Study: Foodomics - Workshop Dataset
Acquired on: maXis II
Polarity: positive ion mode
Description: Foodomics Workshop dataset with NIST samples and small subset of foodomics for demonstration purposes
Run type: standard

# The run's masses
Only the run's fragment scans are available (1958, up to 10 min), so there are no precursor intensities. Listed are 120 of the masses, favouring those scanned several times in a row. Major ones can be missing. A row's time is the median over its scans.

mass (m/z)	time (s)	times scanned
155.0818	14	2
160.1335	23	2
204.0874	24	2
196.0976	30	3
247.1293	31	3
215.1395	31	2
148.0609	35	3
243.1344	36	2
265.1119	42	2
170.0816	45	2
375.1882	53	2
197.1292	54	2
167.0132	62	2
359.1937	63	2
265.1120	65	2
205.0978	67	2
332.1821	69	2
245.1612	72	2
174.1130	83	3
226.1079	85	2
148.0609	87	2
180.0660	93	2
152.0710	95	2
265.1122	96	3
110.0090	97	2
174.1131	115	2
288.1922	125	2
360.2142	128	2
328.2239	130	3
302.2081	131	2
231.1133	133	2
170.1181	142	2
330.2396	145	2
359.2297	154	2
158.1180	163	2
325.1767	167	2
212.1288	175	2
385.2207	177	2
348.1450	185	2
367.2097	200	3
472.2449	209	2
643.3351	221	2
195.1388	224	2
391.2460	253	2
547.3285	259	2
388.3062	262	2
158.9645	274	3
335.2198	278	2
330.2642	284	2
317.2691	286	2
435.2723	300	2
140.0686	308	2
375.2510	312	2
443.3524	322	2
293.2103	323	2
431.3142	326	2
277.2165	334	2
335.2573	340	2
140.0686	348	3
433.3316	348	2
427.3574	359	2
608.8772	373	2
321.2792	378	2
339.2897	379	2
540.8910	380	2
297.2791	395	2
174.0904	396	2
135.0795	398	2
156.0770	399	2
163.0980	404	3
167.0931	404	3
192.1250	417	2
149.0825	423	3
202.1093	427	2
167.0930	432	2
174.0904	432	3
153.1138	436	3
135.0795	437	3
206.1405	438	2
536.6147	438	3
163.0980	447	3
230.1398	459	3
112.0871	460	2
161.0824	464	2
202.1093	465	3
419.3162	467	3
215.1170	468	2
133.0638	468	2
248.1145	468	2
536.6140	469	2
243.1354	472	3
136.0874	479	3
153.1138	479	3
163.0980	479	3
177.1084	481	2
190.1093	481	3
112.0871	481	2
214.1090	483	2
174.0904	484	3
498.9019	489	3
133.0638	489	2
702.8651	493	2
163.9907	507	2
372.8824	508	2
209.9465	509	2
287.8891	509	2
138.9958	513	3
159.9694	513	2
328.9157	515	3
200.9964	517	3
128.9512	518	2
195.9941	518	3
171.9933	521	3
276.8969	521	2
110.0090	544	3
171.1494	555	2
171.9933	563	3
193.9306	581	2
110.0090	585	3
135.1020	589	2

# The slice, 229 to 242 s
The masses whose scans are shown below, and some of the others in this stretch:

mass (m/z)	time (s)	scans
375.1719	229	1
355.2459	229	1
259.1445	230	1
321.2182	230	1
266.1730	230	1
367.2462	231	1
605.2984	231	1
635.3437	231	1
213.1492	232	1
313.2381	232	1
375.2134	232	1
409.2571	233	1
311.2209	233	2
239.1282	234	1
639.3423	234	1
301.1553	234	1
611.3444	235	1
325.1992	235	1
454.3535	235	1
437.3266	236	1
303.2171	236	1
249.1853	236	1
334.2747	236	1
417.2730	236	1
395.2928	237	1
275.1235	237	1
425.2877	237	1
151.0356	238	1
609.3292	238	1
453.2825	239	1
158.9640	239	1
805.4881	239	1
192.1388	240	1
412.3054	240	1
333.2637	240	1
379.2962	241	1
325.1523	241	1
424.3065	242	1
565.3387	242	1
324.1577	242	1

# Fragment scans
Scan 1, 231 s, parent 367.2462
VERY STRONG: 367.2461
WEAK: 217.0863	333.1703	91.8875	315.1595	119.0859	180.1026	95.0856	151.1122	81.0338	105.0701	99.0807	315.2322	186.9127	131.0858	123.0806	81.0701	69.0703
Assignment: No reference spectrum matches. No formula scored well. Low-mass fragments fit 151.1122 C10H15O+, 131.0858 C10H11+, 123.0806 C8H11O+, 119.0859 C9H11+, 105.0701 C8H9+, 99.0807 C6H11O+, 95.0856 C7H11+, 81.0701 C6H9+, 81.0338 C5H5O+, 69.0703 C5H9+.

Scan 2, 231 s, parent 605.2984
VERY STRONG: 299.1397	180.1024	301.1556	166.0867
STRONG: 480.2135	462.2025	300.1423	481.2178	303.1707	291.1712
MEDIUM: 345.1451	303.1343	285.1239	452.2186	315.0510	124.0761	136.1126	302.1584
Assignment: Likely formula C33H40N4O7 ([M+H]+, ion C33H41N4O7+). Likely class: Tetrapyrroles and derivatives.
Fragment ions:
124.0761 C7H10NO+
136.1126 C9H14N+
166.0867 C9H12NO2+
180.1024 C10H14NO2+
285.1239 C16H17N2O3+
291.1712 C16H23N2O3+
299.1397 C17H19N2O3+
301.1556 C17H21N2O3+
303.1343 C16H19N2O4+
303.1707 C17H23N2O3+
345.1451 C18H21N2O5+
452.2186 C25H30N3O5+
462.2025 C26H28N3O5+
480.2135 C26H30N3O6+

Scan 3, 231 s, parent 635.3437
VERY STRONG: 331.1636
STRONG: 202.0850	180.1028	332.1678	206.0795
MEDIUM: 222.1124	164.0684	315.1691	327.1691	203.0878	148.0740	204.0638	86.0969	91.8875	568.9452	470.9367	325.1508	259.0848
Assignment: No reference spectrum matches. No formula scored well. Low-mass fragments fit 86.0969 C5H12N+.

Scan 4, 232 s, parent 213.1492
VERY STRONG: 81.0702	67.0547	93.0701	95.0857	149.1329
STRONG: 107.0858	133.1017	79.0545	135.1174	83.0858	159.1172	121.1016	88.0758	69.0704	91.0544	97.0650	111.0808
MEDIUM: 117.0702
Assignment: Composition C12H21O3+; not identified further.
Fragment ions:
67.0547 C5H7+
69.0704 C5H9+
79.0545 C6H7+
81.0702 C6H9+
83.0858 C6H11+
91.0544 C7H7+
93.0701 C7H9+
95.0857 C7H11+
97.0650 C6H9O+
107.0858 C8H11+
111.0808 C7H11O+
117.0702 C9H9+
121.1016 C9H13+ (C3H8O3 lost)
133.1017 C10H13+
135.1174 C10H15+ (C2H6O3 lost)
149.1329 C11H17+ (CH2O2 + H2O lost)
159.1172 C12H15+ (3 H2O lost)

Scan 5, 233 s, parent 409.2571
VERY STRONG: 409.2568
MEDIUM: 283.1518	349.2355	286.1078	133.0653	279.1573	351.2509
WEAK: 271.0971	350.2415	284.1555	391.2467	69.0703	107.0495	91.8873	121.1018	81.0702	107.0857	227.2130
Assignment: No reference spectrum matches. No formula scored well. Neutral losses: H2O to 391.2467, C2H4O2 to 349.2355. Low-mass fragments fit 121.1018 C9H13+, 107.0857 C8H11+, 107.0495 C7H7O+, 81.0702 C6H9+, 69.0703 C5H9+.

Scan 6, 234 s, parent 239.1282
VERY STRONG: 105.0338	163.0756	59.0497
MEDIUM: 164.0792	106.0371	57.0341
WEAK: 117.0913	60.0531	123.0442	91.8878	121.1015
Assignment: Likely formula C13H18O4 ([M+H]+, ion C13H19O4+). Likely class: Benzene and substituted derivatives.
Chance of each structure for C13H18O4 [M+H]+:
1-(1-hydroxypropan-2-yloxy)propan-2-yl benzoate, CC(CO)OCC(C)OC(=O)c1ccccc1 (0.05)
3-(3-hydroxypropoxy)propyl benzoate, O=C(OCCCOCCCO)c1ccccc1 (0.04)
1-(2-hydroxypropoxy)propan-2-yl benzoate, CC(O)COCC(C)OC(=O)c1ccccc1 (0.03)
something else (0.88)
Fragment ions:
57.0341 C3H5O+
59.0497 C3H7O+
105.0338 C7H5O+
163.0756 C10H11O2+ (C3H8O2 lost)

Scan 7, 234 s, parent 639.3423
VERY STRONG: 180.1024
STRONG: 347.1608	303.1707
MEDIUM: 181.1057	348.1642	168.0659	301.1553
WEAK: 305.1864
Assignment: Likely formula C34H46N4O8 ([M+H]+, ion C34H47N4O8+). Likely class: Tetrapyrroles and derivatives.
Fragment ions:
168.0659 C8H10NO3+
180.1024 C10H14NO2+
301.1553 C17H21N2O3+
303.1707 C17H23N2O3+
347.1608 C18H23N2O5+

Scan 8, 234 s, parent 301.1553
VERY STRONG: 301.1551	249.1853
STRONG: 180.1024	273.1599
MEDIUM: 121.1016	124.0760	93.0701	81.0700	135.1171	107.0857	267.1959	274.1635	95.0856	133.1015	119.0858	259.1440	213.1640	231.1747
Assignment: Best ion formula, uncertain: C17H21N2O3+. May be an in-source fragment.
Fragment ions:
81.0700 C6H9+
93.0701 C7H9+
95.0856 C7H11+
107.0857 C8H11+
119.0858 C9H11+
121.1016 C9H13+
124.0760 C7H10NO+
133.1015 C10H13+
135.1171 C10H15+
180.1024 C10H14NO2+
213.1640 C16H21+ (CN2O3 lost)
259.1440 C15H19N2O2+ (C2H2O lost)
273.1599 C16H21N2O2+ (CO lost)
301.1551 C17H21N2O3+ precursor

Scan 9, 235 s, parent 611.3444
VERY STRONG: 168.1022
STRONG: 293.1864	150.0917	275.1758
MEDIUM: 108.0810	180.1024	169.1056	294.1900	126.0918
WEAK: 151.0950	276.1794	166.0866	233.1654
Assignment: Best ion formula, uncertain: C33H47N4O7+. Likely class: Tetrapyrroles and derivatives.
Fragment ions:
108.0810 C7H10N+
126.0918 C7H12NO+
150.0917 C9H12NO+
168.1022 C9H14NO2+
180.1024 C10H14NO2+
275.1758 C16H23N2O2+
293.1864 C16H25N2O3+

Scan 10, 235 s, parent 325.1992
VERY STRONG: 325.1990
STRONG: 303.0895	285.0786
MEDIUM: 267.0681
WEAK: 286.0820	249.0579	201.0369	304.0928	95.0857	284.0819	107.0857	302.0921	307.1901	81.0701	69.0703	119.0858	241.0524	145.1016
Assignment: Composition C16H30NaO5+; not identified further. Another ion of the same compound would help confirm this.

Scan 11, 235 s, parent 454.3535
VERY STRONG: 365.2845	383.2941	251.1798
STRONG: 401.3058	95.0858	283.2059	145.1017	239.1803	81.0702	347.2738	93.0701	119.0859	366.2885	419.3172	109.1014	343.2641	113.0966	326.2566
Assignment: Likely formula C26H44O5 ([M+NH4]+, ion C26H48NO5+). Likely class: Steroids and steroid derivatives.
Fragment ions:
81.0702 C6H9+
93.0701 C7H9+
95.0858 C7H11+
109.1014 C8H13+
113.0966 C7H13O+
119.0859 C9H11+
145.1017 C11H13+
239.1803 C18H23+
343.2641 C23H35O2+
365.2845 C26H37O+
383.2941 C26H39O2+
401.3058 C26H41O3+ (2 H2O + NH3 lost)
419.3172 C26H43O4+ (H2O + NH3 lost)

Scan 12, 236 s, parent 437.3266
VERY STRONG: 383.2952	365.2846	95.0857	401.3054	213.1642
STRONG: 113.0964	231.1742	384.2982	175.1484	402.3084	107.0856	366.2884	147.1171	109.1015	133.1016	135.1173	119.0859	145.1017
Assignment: Comes out with scan 11, and together they fit one molecule, C26H44O5, as [M+NH4]+ there and [M+H]+ here. That would make the ion C26H45O5+.
Fragment ions:
95.0857 C7H11+
107.0856 C8H11+
109.1015 C8H13+
113.0964 C7H13O+
119.0859 C9H11+
133.1016 C10H13+
135.1173 C10H15+
145.1017 C11H13+
147.1171 C11H15+
175.1484 C13H19+
213.1642 C16H21+
231.1742 C16H23O+
365.2846 C26H37O+
383.2952 C26H39O2+ (3 H2O lost)
401.3054 C26H41O3+ (2 H2O lost)

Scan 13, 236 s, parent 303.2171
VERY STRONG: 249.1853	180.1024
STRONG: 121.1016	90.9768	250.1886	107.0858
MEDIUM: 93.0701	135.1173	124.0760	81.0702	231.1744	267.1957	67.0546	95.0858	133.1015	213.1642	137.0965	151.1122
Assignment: Likely formula C16H30O5 ([M+H]+, ion C16H31O5+). Likely class: Fatty Acyls.
Fragment ions:
67.0546 C5H7+
81.0702 C6H9+
93.0701 C7H9+
95.0858 C7H11+
107.0858 C8H11+
121.1016 C9H13+
133.1015 C10H13+
135.1173 C10H15+
137.0965 C9H13O+
151.1122 C10H15O+
213.1642 C16H21+
231.1744 C16H23O+
249.1853 C16H25O2+ (3 H2O lost)
267.1957 C16H27O3+ (2 H2O lost)

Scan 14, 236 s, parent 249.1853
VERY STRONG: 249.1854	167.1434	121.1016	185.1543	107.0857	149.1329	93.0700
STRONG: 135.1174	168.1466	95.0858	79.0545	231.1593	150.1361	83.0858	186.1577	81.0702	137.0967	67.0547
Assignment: Composition C16H25O2+; not identified further.
Fragment ions:
67.0547 C5H7+
79.0545 C6H7+
81.0702 C6H9+
83.0858 C6H11+
93.0700 C7H9+
95.0858 C7H11+
107.0857 C8H11+
121.1016 C9H13+
135.1174 C10H15+
137.0967 C9H13O+
149.1329 C11H17+
167.1434 C11H19O+ (C5H6O lost)
185.1543 C11H21O2+ (C5H4 lost)
249.1854 C16H25O2+ precursor

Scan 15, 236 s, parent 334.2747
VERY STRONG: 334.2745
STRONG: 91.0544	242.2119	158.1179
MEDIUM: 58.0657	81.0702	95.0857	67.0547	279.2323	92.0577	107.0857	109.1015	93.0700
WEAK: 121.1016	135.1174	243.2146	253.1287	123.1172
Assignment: Likely formula C21H36NO2 ([M]+, ion C21H36NO2+).
Chance of each structure for C21H36NO2 [M]+:
C[N+](C)(CCCCCCCCCCCC(=O)O)Cc1ccccc1 (in silico) (0.10)
CCCCCCOC(=O)CCCCC[N+](C)(C)Cc1ccccc1 (in silico) (0.05)
something else (0.85)
Fragment ions:
58.0657 C3H8N+
67.0547 C5H7+
81.0702 C6H9+
91.0544 C7H7+
93.0700 C7H9+
95.0857 C7H11+
107.0857 C8H11+
109.1015 C8H13+
121.1016 C9H13+
123.1172 C9H15+
135.1174 C10H15+
158.1179 C8H16NO2+
242.2119 C14H28NO2+ (C7H8 lost)
279.2323 C18H31O2+ (C3H5N lost)
334.2745 C21H36NO2+ precursor

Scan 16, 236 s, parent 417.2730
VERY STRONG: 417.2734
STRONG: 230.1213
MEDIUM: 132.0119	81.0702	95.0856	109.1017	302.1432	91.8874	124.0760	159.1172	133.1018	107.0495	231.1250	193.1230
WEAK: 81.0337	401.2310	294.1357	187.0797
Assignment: Composition C22H38N2NaO4+; not identified further. Another ion of the same compound would help confirm this.
Fragment ions:
81.0337 C5H5O+
81.0702 C6H9+
95.0856 C7H11+
107.0495 C7H7O+
109.1017 C8H13+
124.0760 C7H10NO+
133.1018 C10H13+
159.1172 C12H15+
193.1230 C12H17O2+
417.2734 C22H38N2NaO4+ precursor

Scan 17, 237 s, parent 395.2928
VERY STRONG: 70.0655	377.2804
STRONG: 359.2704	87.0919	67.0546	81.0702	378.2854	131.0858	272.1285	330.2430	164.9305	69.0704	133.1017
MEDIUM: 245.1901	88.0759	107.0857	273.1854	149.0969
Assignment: Composition C22H39N2O4+; not identified further.
Fragment ions:
67.0546 C5H7+
69.0704 C5H9+
70.0655 C4H8N+
81.0702 C6H9+
87.0919 C4H11N2+
88.0759 C4H10NO+
107.0857 C8H11+
131.0858 C10H11+
133.1017 C10H13+
149.0969 C10H13O+
245.1901 C17H25O+
330.2430 C21H32NO2+
359.2704 C22H35N2O2+ (2 H2O lost)
377.2804 C22H37N2O3+ (H2O lost)

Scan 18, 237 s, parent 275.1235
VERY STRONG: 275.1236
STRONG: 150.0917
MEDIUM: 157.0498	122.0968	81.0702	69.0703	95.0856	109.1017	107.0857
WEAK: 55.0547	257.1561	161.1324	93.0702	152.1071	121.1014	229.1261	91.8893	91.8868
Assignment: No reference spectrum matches. No formula scored well. Low-mass fragments fit 161.1324 C12H17+, 150.0917 C9H12NO+, 122.0968 C8H12N+, 121.1014 C9H13+, 109.1017 C8H13+, 95.0856 C7H11+, 93.0702 C7H9+, 81.0702 C6H9+, 69.0703 C5H9+, 55.0547 C4H7+.

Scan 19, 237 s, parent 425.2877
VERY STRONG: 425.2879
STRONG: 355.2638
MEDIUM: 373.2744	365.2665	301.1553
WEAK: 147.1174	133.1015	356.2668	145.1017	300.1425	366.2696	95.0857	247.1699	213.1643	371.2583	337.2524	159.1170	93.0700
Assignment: Likely formula C22H42O6 ([M+Na]+, ion C22H42NaO6+).

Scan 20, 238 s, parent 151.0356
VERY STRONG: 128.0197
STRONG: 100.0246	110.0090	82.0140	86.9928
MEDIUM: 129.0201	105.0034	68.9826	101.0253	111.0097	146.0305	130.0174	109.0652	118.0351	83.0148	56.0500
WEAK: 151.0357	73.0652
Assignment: Reads as magnesium adduct ion (MgC5H7N2O2+).

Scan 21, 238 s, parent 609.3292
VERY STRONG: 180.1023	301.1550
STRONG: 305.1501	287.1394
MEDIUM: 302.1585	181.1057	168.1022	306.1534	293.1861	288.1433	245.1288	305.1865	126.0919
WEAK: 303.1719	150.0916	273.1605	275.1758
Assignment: Composition C33H45N4O7+; not identified further. Likely class: Tetrapyrroles and derivatives.
Fragment ions:
126.0919 C7H12NO+
168.1022 C9H14NO2+
180.1023 C10H14NO2+
245.1288 C14H17N2O2+
287.1394 C16H19N2O3+
293.1861 C16H25N2O3+
301.1550 C17H21N2O3+
305.1501 C16H21N2O4+
305.1865 C17H25N2O3+

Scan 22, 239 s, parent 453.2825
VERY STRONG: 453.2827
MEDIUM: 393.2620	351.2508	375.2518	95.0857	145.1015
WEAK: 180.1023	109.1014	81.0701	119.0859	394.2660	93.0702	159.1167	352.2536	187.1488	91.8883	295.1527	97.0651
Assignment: Best ion formula, uncertain: C23H42NaO7+.
Fragment ions:
81.0701 C6H9+
93.0702 C7H9+
95.0857 C7H11+
97.0651 C6H9O+
109.1014 C8H13+
119.0859 C9H11+
145.1015 C11H13+
159.1167 C12H15+
187.1488 C14H19+
295.1527 C14H24NaO5+
351.2508 C19H36NaO4+
375.2518 C21H36NaO4+ (C2H6O3 lost)
393.2620 C21H38NaO5+ (C2H4O2 lost)
453.2827 C23H42NaO7+ precursor

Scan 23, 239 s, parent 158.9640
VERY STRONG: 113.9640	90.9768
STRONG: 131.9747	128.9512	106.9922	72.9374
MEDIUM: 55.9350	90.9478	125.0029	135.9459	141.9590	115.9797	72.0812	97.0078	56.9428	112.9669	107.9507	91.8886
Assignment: Likely salt cluster ion.

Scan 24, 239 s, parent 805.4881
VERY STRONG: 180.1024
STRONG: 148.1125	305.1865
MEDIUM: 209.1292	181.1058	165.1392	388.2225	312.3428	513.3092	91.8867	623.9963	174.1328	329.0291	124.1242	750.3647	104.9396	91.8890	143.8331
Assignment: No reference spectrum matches. No formula scored well. Low-mass fragments fit 165.1392 C10H17N2+, 148.1125 C10H14N+.

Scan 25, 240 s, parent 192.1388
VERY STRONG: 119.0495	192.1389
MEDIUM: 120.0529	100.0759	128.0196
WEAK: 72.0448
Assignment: Composition C12H18NO+; not identified further. Likely class: Benzene and substituted derivatives.
Fragment ions:
100.0759 C5H10NO+ (C7H8 lost)
119.0495 C8H7O+ (C4H11N lost)
192.1389 C12H18NO+ precursor

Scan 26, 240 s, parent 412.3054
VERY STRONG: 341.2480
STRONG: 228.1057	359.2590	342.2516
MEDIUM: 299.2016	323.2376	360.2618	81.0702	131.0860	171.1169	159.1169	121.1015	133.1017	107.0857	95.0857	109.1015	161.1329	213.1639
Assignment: [M+NH4]+ of C23H38O5; best candidate, uncertain: Norcholic acid, CC(CC(=O)O)C1CCC2C3C(O)CC4CC(O)CCC4(C)C3CC(O)C12C. Likely class: Steroids and steroid derivatives.
Chance of each structure for C23H38O5 [M+NH4]+:
Norcholic acid, CC(CC(=O)O)C1CCC2C3C(O)CC4CC(O)CCC4(C)C3CC(O)C12C (0.51)
CC(CCC(=O)O)C1CCC2C1C(O)CC1C2C(O)CC2CC(O)CCC21C (0.08)
CC(CCC(=O)O)C1CCC2C3C(O)CC4CC(O)CCC4C3CC(O)C12C (0.05)
Noravicholic acid, CC(CC(=O)O)C1C(O)CC2C3C(O)CC4CC(O)CCC4(C)C3CCC21C (0.04)
CC(CCC(=O)O)C1C(O)CC2C1CCC1C2C(O)CC2CC(O)CCC21C (0.04)
something else (0.28)
Fragment ions:
81.0702 C6H9+
95.0857 C7H11+
107.0857 C8H11+
109.1015 C8H13+
121.1015 C9H13+
131.0860 C10H11+
133.1017 C10H13+
159.1169 C12H15+
161.1329 C12H17+
171.1169 C13H15+
213.1639 C16H21+
299.2016 C20H27O2+
323.2376 C23H31O+
341.2480 C23H33O2+
359.2590 C23H35O3+ (2 H2O + NH3 lost)

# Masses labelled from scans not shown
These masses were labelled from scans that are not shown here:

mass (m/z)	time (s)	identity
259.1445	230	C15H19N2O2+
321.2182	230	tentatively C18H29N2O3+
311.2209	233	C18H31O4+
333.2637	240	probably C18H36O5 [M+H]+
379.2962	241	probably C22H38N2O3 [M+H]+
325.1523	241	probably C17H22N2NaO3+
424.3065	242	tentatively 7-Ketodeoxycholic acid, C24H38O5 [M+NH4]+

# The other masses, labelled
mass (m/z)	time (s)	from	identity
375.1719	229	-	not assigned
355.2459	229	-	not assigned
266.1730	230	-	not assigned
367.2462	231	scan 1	not assigned
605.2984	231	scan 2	probably C33H40N4O7 [M+H]+
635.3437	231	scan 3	not assigned
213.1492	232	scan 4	C12H21O3+
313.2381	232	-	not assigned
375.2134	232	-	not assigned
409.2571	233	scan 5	not assigned
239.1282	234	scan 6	probably C13H18O4 [M+H]+
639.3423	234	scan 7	probably C34H46N4O8 [M+H]+
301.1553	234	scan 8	tentatively C17H21N2O3+
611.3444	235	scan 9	tentatively C33H47N4O7+
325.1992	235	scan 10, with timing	probably [M+Na]+ of the molecule that gives 303.2171 (C16H30O5)
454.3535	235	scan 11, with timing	probably [M+NH4]+ of the molecule that gives 437.3266 (C26H44O5)
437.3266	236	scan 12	probably C26H44O5 [M+H]+
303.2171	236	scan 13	probably C16H30O5 [M+H]+
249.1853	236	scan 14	C16H25O2+
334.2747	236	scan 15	probably C21H36NO2 [M]+
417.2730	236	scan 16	probably C22H38N2NaO4+
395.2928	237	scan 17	C22H39N2O4+
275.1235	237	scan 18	not assigned
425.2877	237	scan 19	probably C22H42O6 [M+Na]+
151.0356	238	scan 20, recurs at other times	probably a magnesium adduct ion (perhaps background, or a peak's tail)
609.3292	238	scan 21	C33H45N4O7+
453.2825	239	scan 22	tentatively C23H42NaO7+
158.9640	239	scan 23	probably a salt cluster ion
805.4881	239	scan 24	not assigned
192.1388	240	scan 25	C12H18NO+
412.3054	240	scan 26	tentatively Norcholic acid, C23H38O5 [M+NH4]+
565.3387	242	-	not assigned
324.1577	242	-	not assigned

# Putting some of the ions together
- At 236 s, 2 masses probably come from one molecule, C26H44O5: 437.3266 [M+H]+ and 454.3535 [M+NH4]+.
- At 236 s, 2 masses probably come from one molecule, C16H30O5: 303.2171 [M+H]+ and 325.1992 [M+Na]+.